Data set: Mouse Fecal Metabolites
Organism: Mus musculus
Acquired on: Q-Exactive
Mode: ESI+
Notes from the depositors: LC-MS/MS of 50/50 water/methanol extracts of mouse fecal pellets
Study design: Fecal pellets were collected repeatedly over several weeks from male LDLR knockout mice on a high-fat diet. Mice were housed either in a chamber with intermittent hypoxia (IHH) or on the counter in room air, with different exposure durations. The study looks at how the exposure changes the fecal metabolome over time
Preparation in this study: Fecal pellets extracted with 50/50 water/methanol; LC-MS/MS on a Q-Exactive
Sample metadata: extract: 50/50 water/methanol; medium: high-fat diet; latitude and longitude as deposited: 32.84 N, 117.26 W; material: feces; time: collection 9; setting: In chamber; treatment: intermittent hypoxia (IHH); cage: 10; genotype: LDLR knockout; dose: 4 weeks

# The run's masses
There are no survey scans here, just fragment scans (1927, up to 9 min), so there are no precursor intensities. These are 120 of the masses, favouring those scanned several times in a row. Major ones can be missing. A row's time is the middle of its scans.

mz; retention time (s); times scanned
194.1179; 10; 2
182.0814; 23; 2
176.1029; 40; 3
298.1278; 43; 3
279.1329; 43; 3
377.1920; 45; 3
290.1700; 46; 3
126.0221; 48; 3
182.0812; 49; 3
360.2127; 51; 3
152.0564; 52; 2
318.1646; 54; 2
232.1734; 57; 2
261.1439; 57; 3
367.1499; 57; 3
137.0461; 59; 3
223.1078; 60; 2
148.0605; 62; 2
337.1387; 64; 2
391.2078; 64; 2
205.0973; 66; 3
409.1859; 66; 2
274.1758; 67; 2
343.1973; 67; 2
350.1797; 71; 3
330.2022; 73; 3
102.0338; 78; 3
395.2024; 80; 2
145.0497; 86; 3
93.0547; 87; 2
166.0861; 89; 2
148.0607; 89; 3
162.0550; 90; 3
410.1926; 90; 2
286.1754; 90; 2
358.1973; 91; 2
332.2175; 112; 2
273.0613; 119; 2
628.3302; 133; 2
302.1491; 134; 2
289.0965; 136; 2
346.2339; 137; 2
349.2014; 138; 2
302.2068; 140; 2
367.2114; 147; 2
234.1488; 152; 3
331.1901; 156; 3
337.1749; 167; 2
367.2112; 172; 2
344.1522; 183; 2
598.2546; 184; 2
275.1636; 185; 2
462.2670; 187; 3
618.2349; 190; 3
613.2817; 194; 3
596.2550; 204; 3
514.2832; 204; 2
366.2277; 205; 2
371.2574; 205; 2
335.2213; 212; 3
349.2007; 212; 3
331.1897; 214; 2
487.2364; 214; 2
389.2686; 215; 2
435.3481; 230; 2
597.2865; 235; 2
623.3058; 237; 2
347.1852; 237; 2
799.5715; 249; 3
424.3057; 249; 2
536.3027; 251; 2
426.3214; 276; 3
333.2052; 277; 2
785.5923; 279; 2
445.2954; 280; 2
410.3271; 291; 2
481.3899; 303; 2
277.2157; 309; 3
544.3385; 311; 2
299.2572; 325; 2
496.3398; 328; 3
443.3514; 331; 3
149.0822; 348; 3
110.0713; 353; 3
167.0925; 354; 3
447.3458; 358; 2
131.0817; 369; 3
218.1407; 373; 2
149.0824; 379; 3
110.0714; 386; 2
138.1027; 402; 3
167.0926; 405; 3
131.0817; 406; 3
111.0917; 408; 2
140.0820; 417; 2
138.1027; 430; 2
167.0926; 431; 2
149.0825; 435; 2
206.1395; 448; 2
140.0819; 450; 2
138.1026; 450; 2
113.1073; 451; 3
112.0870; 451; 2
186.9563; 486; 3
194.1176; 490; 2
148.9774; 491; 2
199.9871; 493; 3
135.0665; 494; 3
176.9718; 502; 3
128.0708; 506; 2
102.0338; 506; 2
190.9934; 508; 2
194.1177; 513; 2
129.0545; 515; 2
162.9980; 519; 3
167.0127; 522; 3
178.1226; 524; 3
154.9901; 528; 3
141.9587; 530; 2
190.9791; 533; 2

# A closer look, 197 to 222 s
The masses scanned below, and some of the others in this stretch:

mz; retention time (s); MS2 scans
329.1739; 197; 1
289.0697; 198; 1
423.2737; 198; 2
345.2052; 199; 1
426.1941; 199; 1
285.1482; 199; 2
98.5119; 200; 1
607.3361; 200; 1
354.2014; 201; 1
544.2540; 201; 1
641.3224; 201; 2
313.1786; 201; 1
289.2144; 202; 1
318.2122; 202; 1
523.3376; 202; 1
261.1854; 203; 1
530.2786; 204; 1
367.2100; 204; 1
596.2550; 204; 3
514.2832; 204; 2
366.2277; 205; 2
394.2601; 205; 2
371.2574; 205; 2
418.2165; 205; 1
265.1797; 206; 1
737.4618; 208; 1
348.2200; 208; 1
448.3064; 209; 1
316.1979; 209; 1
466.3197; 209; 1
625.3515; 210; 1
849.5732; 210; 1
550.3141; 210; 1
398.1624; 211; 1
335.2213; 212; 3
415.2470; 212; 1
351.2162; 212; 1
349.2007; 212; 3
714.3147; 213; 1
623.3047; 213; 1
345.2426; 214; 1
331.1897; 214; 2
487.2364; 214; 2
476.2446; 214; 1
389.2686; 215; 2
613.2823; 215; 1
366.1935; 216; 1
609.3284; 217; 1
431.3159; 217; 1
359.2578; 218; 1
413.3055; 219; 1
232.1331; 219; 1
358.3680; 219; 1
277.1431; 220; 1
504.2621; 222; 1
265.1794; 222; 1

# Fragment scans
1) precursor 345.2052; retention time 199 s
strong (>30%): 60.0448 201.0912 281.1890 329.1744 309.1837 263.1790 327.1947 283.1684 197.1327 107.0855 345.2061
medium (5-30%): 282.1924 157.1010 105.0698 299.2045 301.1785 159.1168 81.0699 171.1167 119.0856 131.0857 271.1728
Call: The ion is C21H29O4+.
Structure candidates for C21H28O4 [M+H]+, most likely first:
  CC12CC(=O)C3C(CCC4CC(O)CCC43C)C1CC1OC(=O)C=C12 (25%)
  CC12OC(=O)C34CCC5C(CC=C6CC(O)CCC65C)C3(CCC14)O2 (3%)
  something else (72%)
Peak formulas, by exact mass:
  345.2061 = C21H29O4+ precursor
  329.1744 = C20H25O4+
  327.1947 = C21H27O3+
  309.1837 = C21H25O2+
  301.1785 = C19H25O3+
  283.1684 = C19H23O2+
  281.1890 = C20H25O+
  263.1790 = C20H23+
  201.0912 = C13H13O2+
  197.1327 = C15H17+
  171.1167 = C13H15+
  159.1168 = C12H15+
  157.1010 = C12H13+
  131.0857 = C10H11+
  119.0856 = C9H11+
  107.0855 = C8H11+
  105.0698 = C8H9+
  81.0699 = C6H9+

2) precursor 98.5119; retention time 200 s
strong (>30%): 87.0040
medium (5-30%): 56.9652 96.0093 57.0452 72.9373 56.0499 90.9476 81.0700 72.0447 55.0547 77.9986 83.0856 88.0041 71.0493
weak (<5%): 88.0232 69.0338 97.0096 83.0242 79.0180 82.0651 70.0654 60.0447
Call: Unknown.

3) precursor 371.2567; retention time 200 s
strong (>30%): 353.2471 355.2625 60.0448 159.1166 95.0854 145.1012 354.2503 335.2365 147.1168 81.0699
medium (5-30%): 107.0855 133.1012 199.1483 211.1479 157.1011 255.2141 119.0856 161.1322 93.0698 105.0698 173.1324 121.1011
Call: Mass differences fit H2O to 353.2471, 2 H2O to 335.2365. Fragments with one fitting formula: 173.1324 C13H17+, 161.1322 C12H17+, 159.1166 C12H15+, 157.1011 C12H13+, 147.1168 C11H15+, 145.1012 C11H13+, 133.1012 C10H13+, 121.1011 C9H13+, 119.0856 C9H11+, 107.0855 C8H11+, 105.0698 C8H9+, 95.0854 C7H11+, 93.0698 C7H9+, 81.0699 C6H9+, 60.0448 C2H6NO+.

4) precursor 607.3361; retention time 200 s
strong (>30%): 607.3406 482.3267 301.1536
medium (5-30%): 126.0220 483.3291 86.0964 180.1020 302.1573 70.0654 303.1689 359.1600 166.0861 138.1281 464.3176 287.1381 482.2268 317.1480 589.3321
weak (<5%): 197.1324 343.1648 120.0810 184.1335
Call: Fragments with one fitting formula: 138.1281 C9H16N+, 120.0810 C8H10N+, 86.0964 C5H12N+, 70.0654 C4H8N+.

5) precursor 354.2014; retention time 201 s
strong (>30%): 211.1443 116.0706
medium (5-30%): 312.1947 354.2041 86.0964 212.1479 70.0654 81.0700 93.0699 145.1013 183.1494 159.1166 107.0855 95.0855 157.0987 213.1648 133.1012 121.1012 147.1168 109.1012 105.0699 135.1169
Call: Likely formula C17H27N3O5 ([M+H]+, ion C17H28N3O5+).
Peak formulas, by exact mass:
  354.2041 = C17H28N3O5+ precursor
  213.1648 = C16H21+
  211.1443 = C11H19N2O2+
  183.1494 = C10H19N2O+
  159.1166 = C12H15+
  147.1168 = C11H15+
  145.1013 = C11H13+
  135.1169 = C10H15+
  133.1012 = C10H13+
  121.1012 = C9H13+
  116.0706 = C5H10NO2+
  109.1012 = C8H13+
  107.0855 = C8H11+
  105.0699 = C8H9+
  95.0855 = C7H11+
  93.0699 = C7H9+
  86.0964 = C5H12N+
  81.0700 = C6H9+
  70.0654 = C4H8N+

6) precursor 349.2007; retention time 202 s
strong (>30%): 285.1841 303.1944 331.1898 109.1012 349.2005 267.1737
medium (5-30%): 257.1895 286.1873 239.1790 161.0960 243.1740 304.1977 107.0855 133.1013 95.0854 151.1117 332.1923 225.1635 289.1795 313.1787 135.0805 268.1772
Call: Likely formula C20H28O5 ([M+H]+, ion C20H29O5+).
Structure candidates for C20H28O5 [M+H]+, most likely first:
  Gibberellin A53, C=C1CC23CC1(O)CCC2C1(C)CCCC(C)(C(=O)O)C1C3C(=O)O (7%)
  C=C1CC23CC1CCC2C1(CO)CCCC(C)(C(=O)O)C1C3C(=O)O (7%)
  C=C1CC2(C=O)CC1CCC2C1(C)CCCC(C)(C(=O)O)C1C(=O)O (3%)
  something else (83%)
Peak formulas, by exact mass:
  349.2005 = C20H29O5+ precursor
  331.1898 = C20H27O4+
  313.1787 = C20H25O3+
  303.1944 = C19H27O3+
  289.1795 = C18H25O3+
  285.1841 = C19H25O2+
  267.1737 = C19H23O+
  257.1895 = C18H25O+
  243.1740 = C17H23O+
  239.1790 = C18H23+
  225.1635 = C17H21+
  161.0960 = C11H13O+
  151.1117 = C10H15O+
  135.0805 = C9H11O+
  133.1013 = C10H13+
  109.1012 = C8H13+
  107.0855 = C8H11+
  95.0854 = C7H11+

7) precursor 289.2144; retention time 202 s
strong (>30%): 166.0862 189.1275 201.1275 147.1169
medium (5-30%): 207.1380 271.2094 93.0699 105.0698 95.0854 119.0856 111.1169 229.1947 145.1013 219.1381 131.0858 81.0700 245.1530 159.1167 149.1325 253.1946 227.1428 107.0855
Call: Tentative composition C19H29O2+. This scan alone may not settle the call.
Peak formulas, by exact mass:
  253.1946 = C19H25+
  245.1530 = C16H21O2+
  229.1947 = C17H25+
  227.1428 = C16H19O+
  219.1381 = C14H19O2+
  207.1380 = C13H19O2+
  201.1275 = C14H17O+
  189.1275 = C13H17O+
  159.1167 = C12H15+
  149.1325 = C11H17+
  147.1169 = C11H15+
  145.1013 = C11H13+
  131.0858 = C10H11+
  119.0856 = C9H11+
  111.1169 = C8H15+
  107.0855 = C8H11+
  105.0698 = C8H9+
  95.0854 = C7H11+
  93.0699 = C7H9+
  81.0700 = C6H9+

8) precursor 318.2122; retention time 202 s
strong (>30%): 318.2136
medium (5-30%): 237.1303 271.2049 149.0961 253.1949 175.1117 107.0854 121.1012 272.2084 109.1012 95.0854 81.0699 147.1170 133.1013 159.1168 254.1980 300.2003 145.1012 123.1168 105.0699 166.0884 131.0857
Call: Mass differences fit H2O to 300.2003, CH2O2 to 272.2084, CH2O2 + H2O to 254.1980. Fragments with one fitting formula: 123.1168 C9H15+, 109.1012 C8H13+, 107.0854 C8H11+, 105.0699 C8H9+, 95.0854 C7H11+, 81.0699 C6H9+.

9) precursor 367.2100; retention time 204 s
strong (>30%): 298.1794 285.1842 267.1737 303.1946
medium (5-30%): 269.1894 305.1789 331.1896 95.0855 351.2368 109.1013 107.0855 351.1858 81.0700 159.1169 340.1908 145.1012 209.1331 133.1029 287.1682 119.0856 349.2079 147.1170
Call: Mass differences fit 2 H2O to 331.1896, CH2O2 + H2O to 303.1946. Fragments with one fitting formula: 159.1169 C12H15+, 147.1170 C11H15+, 145.1012 C11H13+, 119.0856 C9H11+, 109.1013 C8H13+, 107.0855 C8H11+, 95.0855 C7H11+, 81.0700 C6H9+.

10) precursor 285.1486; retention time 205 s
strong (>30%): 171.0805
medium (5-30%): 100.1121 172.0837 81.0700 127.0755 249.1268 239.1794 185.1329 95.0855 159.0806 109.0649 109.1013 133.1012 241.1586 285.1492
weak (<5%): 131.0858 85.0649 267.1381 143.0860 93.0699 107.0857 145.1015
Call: The ion is C18H21O3+.
Peak formulas, by exact mass:
  285.1492 = C18H21O3+ precursor
  267.1381 = C18H19O2+
  249.1268 = C18H17O+
  241.1586 = C17H21O+
  185.1329 = C14H17+
  171.0805 = C12H11O+
  159.0806 = C11H11O+
  145.1015 = C11H13+
  143.0860 = C11H11+
  133.1012 = C10H13+
  131.0858 = C10H11+
  127.0755 = C7H11O2+
  109.1013 = C8H13+
  109.0649 = C7H9O+
  107.0857 = C8H11+
  95.0855 = C7H11+
  93.0699 = C7H9+
  85.0649 = C5H9O+
  81.0700 = C6H9+

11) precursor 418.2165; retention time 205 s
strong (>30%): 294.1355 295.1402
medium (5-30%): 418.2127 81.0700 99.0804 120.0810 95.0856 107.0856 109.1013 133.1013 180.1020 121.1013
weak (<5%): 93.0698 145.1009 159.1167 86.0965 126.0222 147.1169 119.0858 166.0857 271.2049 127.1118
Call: Fragments with one fitting formula: 133.1013 C10H13+, 121.1013 C9H13+, 120.0810 C8H10N+, 109.1013 C8H13+, 107.0856 C8H11+, 95.0856 C7H11+, 81.0700 C6H9+.

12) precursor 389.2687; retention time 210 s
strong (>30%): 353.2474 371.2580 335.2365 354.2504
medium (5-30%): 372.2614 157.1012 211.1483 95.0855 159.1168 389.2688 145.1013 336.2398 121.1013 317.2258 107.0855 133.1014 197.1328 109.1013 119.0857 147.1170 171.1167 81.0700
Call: The ion is C24H37O4+. Class: Steroids and steroid derivatives.
Peak formulas, by exact mass:
  389.2688 = C24H37O4+ precursor
  371.2580 = C24H35O3+
  353.2474 = C24H33O2+
  335.2365 = C24H31O+
  317.2258 = C24H29+
  211.1483 = C16H19+
  197.1328 = C15H17+
  171.1167 = C13H15+
  159.1168 = C12H15+
  157.1012 = C12H13+
  147.1170 = C11H15+
  145.1013 = C11H13+
  133.1014 = C10H13+
  121.1013 = C9H13+
  119.0857 = C9H11+
  109.1013 = C8H13+
  107.0855 = C8H11+
  95.0855 = C7H11+
  81.0700 = C6H9+

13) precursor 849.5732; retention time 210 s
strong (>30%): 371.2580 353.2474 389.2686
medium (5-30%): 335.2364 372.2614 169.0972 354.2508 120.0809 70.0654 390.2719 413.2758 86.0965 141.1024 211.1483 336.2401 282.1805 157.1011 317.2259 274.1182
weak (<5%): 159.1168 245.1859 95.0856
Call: Fragments with one fitting formula: 157.1011 C12H13+, 120.0809 C8H10N+, 86.0965 C5H12N+, 70.0654 C4H8N+.

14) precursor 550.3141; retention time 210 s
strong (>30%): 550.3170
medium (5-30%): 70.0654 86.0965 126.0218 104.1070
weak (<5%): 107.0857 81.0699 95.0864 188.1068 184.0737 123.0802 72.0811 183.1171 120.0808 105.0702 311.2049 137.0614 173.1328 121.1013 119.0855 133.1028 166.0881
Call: Tentatively the lipid PC 18:1;O2 (C26H50NO10P, [M+H-H2O]+). This scan alone may not settle the call.
Peak formulas, by exact mass:
  550.3170 = C26H49NO9P+ precursor
  188.1068 = C12H14NO+
  184.0737 = C5H15NO4P+
  183.1171 = C14H15+
  173.1328 = C13H17+
  123.0802 = C8H11O+
  121.1013 = C9H13+
  120.0808 = C8H10N+
  119.0855 = C9H11+
  107.0857 = C8H11+
  105.0702 = C8H9+
  104.1070 = C5H14NO+
  95.0864 = C7H11+
  86.0965 = C5H12N+
  81.0699 = C6H9+
  72.0811 = C4H10N+
  70.0654 = C4H8N+

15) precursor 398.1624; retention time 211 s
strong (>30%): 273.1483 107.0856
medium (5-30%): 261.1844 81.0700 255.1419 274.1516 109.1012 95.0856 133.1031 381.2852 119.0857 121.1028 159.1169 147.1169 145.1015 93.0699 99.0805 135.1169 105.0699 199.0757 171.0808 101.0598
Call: Tentative composition C19H28NO6S+. This scan alone may not settle the call.
Peak formulas, by exact mass:
  273.1483 = C17H21O3+
  261.1844 = C17H25O2+
  255.1419 = C14H23O2S+
  199.0757 = C13H11O2+
  171.0808 = C12H11O+
  159.1169 = C12H15+
  147.1169 = C11H15+
  145.1015 = C11H13+
  135.1169 = C10H15+
  119.0857 = C9H11+
  109.1012 = C8H13+
  107.0856 = C8H11+
  105.0699 = C8H9+
  101.0598 = C5H9O2+
  99.0805 = C6H11O+
  95.0856 = C7H11+
  93.0699 = C7H9+
  81.0700 = C6H9+

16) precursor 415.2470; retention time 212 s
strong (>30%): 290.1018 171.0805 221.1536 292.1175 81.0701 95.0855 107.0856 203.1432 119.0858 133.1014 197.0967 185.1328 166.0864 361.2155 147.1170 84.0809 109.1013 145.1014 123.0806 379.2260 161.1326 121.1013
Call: Mass differences fit 2 H2O to 379.2260, 3 H2O to 361.2155. Fragments with one fitting formula: 161.1326 C12H17+, 147.1170 C11H15+, 145.1014 C11H13+, 133.1014 C10H13+, 121.1013 C9H13+, 119.0858 C9H11+, 109.1013 C8H13+, 107.0856 C8H11+, 95.0855 C7H11+, 84.0809 C5H10N+, 81.0701 C6H9+.

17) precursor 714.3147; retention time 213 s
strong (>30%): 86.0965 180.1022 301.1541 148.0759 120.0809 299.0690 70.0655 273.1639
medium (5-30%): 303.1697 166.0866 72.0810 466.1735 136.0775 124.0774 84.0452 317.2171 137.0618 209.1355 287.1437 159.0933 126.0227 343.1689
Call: Tentative composition C35H48N5O9S+. Another ion of the same compound would help confirm this.
Peak formulas, by exact mass:
  317.2171 = C14H29N4O4+
  303.1697 = C17H23N2O3+
  209.1355 = C13H21S+
  180.1022 = C10H14NO2+
  166.0866 = C9H12NO2+
  148.0759 = C9H10NO+
  126.0227 = C2H8NO3S+
  120.0809 = C8H10N+
  86.0965 = C5H12N+
  84.0452 = C4H6NO+
  72.0810 = C4H10N+
  70.0655 = C4H8N+

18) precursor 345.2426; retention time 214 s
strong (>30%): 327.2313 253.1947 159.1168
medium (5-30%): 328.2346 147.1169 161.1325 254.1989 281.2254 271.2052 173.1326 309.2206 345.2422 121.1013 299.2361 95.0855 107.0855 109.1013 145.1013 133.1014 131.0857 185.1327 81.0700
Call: The ion is C22H33O3+.
Peak formulas, by exact mass:
  345.2422 = C22H33O3+ precursor
  327.2313 = C22H31O2+
  309.2206 = C22H29O+
  299.2361 = C21H31O+
  281.2254 = C21H29+
  271.2052 = C19H27O+
  253.1947 = C19H25+
  185.1327 = C14H17+
  173.1326 = C13H17+
  161.1325 = C12H17+
  159.1168 = C12H15+
  147.1169 = C11H15+
  145.1013 = C11H13+
  133.1014 = C10H13+
  131.0857 = C10H11+
  121.1013 = C9H13+
  109.1013 = C8H13+
  107.0855 = C8H11+
  95.0855 = C7H11+
  81.0700 = C6H9+

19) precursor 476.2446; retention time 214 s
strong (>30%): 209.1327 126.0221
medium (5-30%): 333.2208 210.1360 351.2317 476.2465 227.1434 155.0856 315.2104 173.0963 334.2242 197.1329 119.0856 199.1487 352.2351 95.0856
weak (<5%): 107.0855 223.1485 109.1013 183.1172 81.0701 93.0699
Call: The ion is C26H38NO5S+. Class: Steroids and steroid derivatives.
Peak formulas, by exact mass:
  476.2465 = C26H38NO5S+ precursor
  351.2317 = C24H31O2+
  333.2208 = C24H29O+
  315.2104 = C24H27+
  227.1434 = C16H19O+
  223.1485 = C17H19+
  209.1327 = C16H17+
  199.1487 = C15H19+
  197.1329 = C15H17+
  183.1172 = C14H15+
  173.0963 = C12H13O+
  155.0856 = C12H11+
  126.0221 = C2H8NO3S+
  119.0856 = C9H11+
  109.1013 = C8H13+
  107.0855 = C8H11+
  95.0856 = C7H11+
  93.0699 = C7H9+
  81.0701 = C6H9+

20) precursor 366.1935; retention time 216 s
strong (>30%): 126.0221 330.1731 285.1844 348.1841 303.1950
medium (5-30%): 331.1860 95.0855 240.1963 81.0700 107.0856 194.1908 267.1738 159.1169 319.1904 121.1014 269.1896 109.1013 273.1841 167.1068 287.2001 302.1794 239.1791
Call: Likely formula C16H31NO6S ([M+H]+, ion C16H32NO6S+).
Structure candidates for C16H31NO6S [M+H]+, most likely first:
  O=C(O)CCCCCCCCCCCCC(=O)NCCS(=O)(=O)O (in silico) (18%)
  something else (82%)
Peak formulas, by exact mass:
  348.1841 = C16H30NO5S+
  330.1731 = C16H28NO4S+
  302.1794 = C15H28NO3S+
  240.1963 = C14H26NO2+
  194.1908 = C13H24N+
  167.1068 = C10H15O2+
  159.1169 = C12H15+
  126.0221 = C2H8NO3S+
  121.1014 = C9H13+
  109.1013 = C8H13+
  107.0856 = C8H11+
  95.0855 = C7H11+
  81.0700 = C6H9+

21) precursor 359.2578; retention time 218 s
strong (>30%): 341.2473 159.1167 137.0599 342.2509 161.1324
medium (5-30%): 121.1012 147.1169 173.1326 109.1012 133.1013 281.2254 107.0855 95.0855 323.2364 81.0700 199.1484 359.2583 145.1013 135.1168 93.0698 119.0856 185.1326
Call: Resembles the [M+H-2H2O]+ spectrum of Muricholic acid (CC(CCC(=O)O)C1CCC2C3C(O)C(O)C4CC(O)CCC4(C)C3CCC12C, m/z 373.2737); the precursor differs by -CH2. That gives C23H35O3+. The link is tentative.
Peak formulas, by exact mass:
  359.2583 = C23H35O3+ precursor
  341.2473 = C23H33O2+
  323.2364 = C23H31O+
  199.1484 = C15H19+
  185.1326 = C14H17+
  173.1326 = C13H17+
  161.1324 = C12H17+
  159.1167 = C12H15+
  147.1169 = C11H15+
  145.1013 = C11H13+
  135.1168 = C10H15+
  133.1013 = C10H13+
  121.1012 = C9H13+
  119.0856 = C9H11+
  109.1012 = C8H13+
  107.0855 = C8H11+
  95.0855 = C7H11+
  93.0698 = C7H9+
  81.0700 = C6H9+

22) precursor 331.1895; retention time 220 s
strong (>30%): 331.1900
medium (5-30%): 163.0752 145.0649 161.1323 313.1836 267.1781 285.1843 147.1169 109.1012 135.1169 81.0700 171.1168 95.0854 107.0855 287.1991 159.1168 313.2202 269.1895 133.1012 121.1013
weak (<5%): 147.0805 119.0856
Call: This mass peaks at the same time as that of scan 6, and together they fit one molecule, C20H28O5, as [M+H]+ there and [M+H-H2O]+ here. That would make the ion C20H27O4+.
Peak formulas, by exact mass:
  331.1900 = C20H27O4+ precursor
  285.1843 = C19H25O2+
  171.1168 = C13H15+
  163.0752 = C10H11O2+
  161.1323 = C12H17+
  159.1168 = C12H15+
  147.1169 = C11H15+
  147.0805 = C10H11O+
  145.0649 = C10H9O+
  135.1169 = C10H15+
  133.1012 = C10H13+
  121.1013 = C9H13+
  119.0856 = C9H11+
  109.1012 = C8H13+
  107.0855 = C8H11+
  95.0854 = C7H11+
  81.0700 = C6H9+

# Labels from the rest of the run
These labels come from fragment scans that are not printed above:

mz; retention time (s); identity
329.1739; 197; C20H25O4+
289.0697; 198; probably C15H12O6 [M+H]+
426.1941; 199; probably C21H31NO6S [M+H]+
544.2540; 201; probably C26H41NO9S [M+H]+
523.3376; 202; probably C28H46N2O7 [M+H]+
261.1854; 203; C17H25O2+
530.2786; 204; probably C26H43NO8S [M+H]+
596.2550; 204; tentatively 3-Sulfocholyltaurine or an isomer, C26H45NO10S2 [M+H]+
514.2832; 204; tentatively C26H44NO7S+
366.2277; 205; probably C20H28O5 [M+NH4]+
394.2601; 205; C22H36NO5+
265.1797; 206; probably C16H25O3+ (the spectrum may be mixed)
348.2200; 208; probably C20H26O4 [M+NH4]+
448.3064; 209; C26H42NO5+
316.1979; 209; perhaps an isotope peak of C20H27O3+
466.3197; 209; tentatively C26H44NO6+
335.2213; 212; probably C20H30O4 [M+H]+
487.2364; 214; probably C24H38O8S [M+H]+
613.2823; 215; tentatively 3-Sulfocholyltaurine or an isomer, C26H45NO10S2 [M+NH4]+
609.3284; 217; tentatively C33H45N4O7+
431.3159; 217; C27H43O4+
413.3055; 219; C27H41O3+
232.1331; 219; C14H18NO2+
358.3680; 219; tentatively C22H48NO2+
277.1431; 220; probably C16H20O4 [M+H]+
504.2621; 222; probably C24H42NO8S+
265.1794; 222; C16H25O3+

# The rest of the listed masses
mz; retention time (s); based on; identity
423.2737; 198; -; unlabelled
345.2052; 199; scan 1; C21H29O4+
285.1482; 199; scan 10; C18H21O3+
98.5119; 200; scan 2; unlabelled
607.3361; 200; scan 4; unlabelled
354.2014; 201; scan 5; probably C17H27N3O5 [M+H]+
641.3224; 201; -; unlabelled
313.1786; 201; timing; probably [M+H-2H2O]+ of the molecule that gives 366.2277 (C20H28O5)
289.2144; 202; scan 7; tentatively C19H29O2+
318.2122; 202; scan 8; unlabelled
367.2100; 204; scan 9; unlabelled
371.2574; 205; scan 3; unlabelled
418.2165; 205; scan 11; unlabelled
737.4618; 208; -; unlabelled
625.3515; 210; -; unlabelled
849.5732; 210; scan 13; unlabelled
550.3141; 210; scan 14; tentatively PC 18:1;O2, C26H50NO10P [M+H-H2O]+
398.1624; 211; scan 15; tentatively C19H28NO6S+
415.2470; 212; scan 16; unlabelled
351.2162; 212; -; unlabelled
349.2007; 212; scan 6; probably C20H28O5 [M+H]+
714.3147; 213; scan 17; tentatively C35H48N5O9S+
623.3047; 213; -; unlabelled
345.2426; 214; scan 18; C22H33O3+
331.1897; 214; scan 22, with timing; probably [M+H-H2O]+ of the molecule that gives 349.2007 (C20H28O5)
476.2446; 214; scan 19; C26H38NO5S+
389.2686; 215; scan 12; C24H37O4+
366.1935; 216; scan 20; probably C16H31NO6S [M+H]+
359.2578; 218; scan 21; C23H35O3+

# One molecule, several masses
- At 205 s, 2 masses probably come from one molecule, C20H28O5: 366.2277 [M+NH4]+ and 313.1786 [M+H-2H2O]+.
- At 212 s, 2 masses probably come from one molecule, C20H28O5: 349.2007 [M+H]+ and 331.1897 [M+H-H2O]+.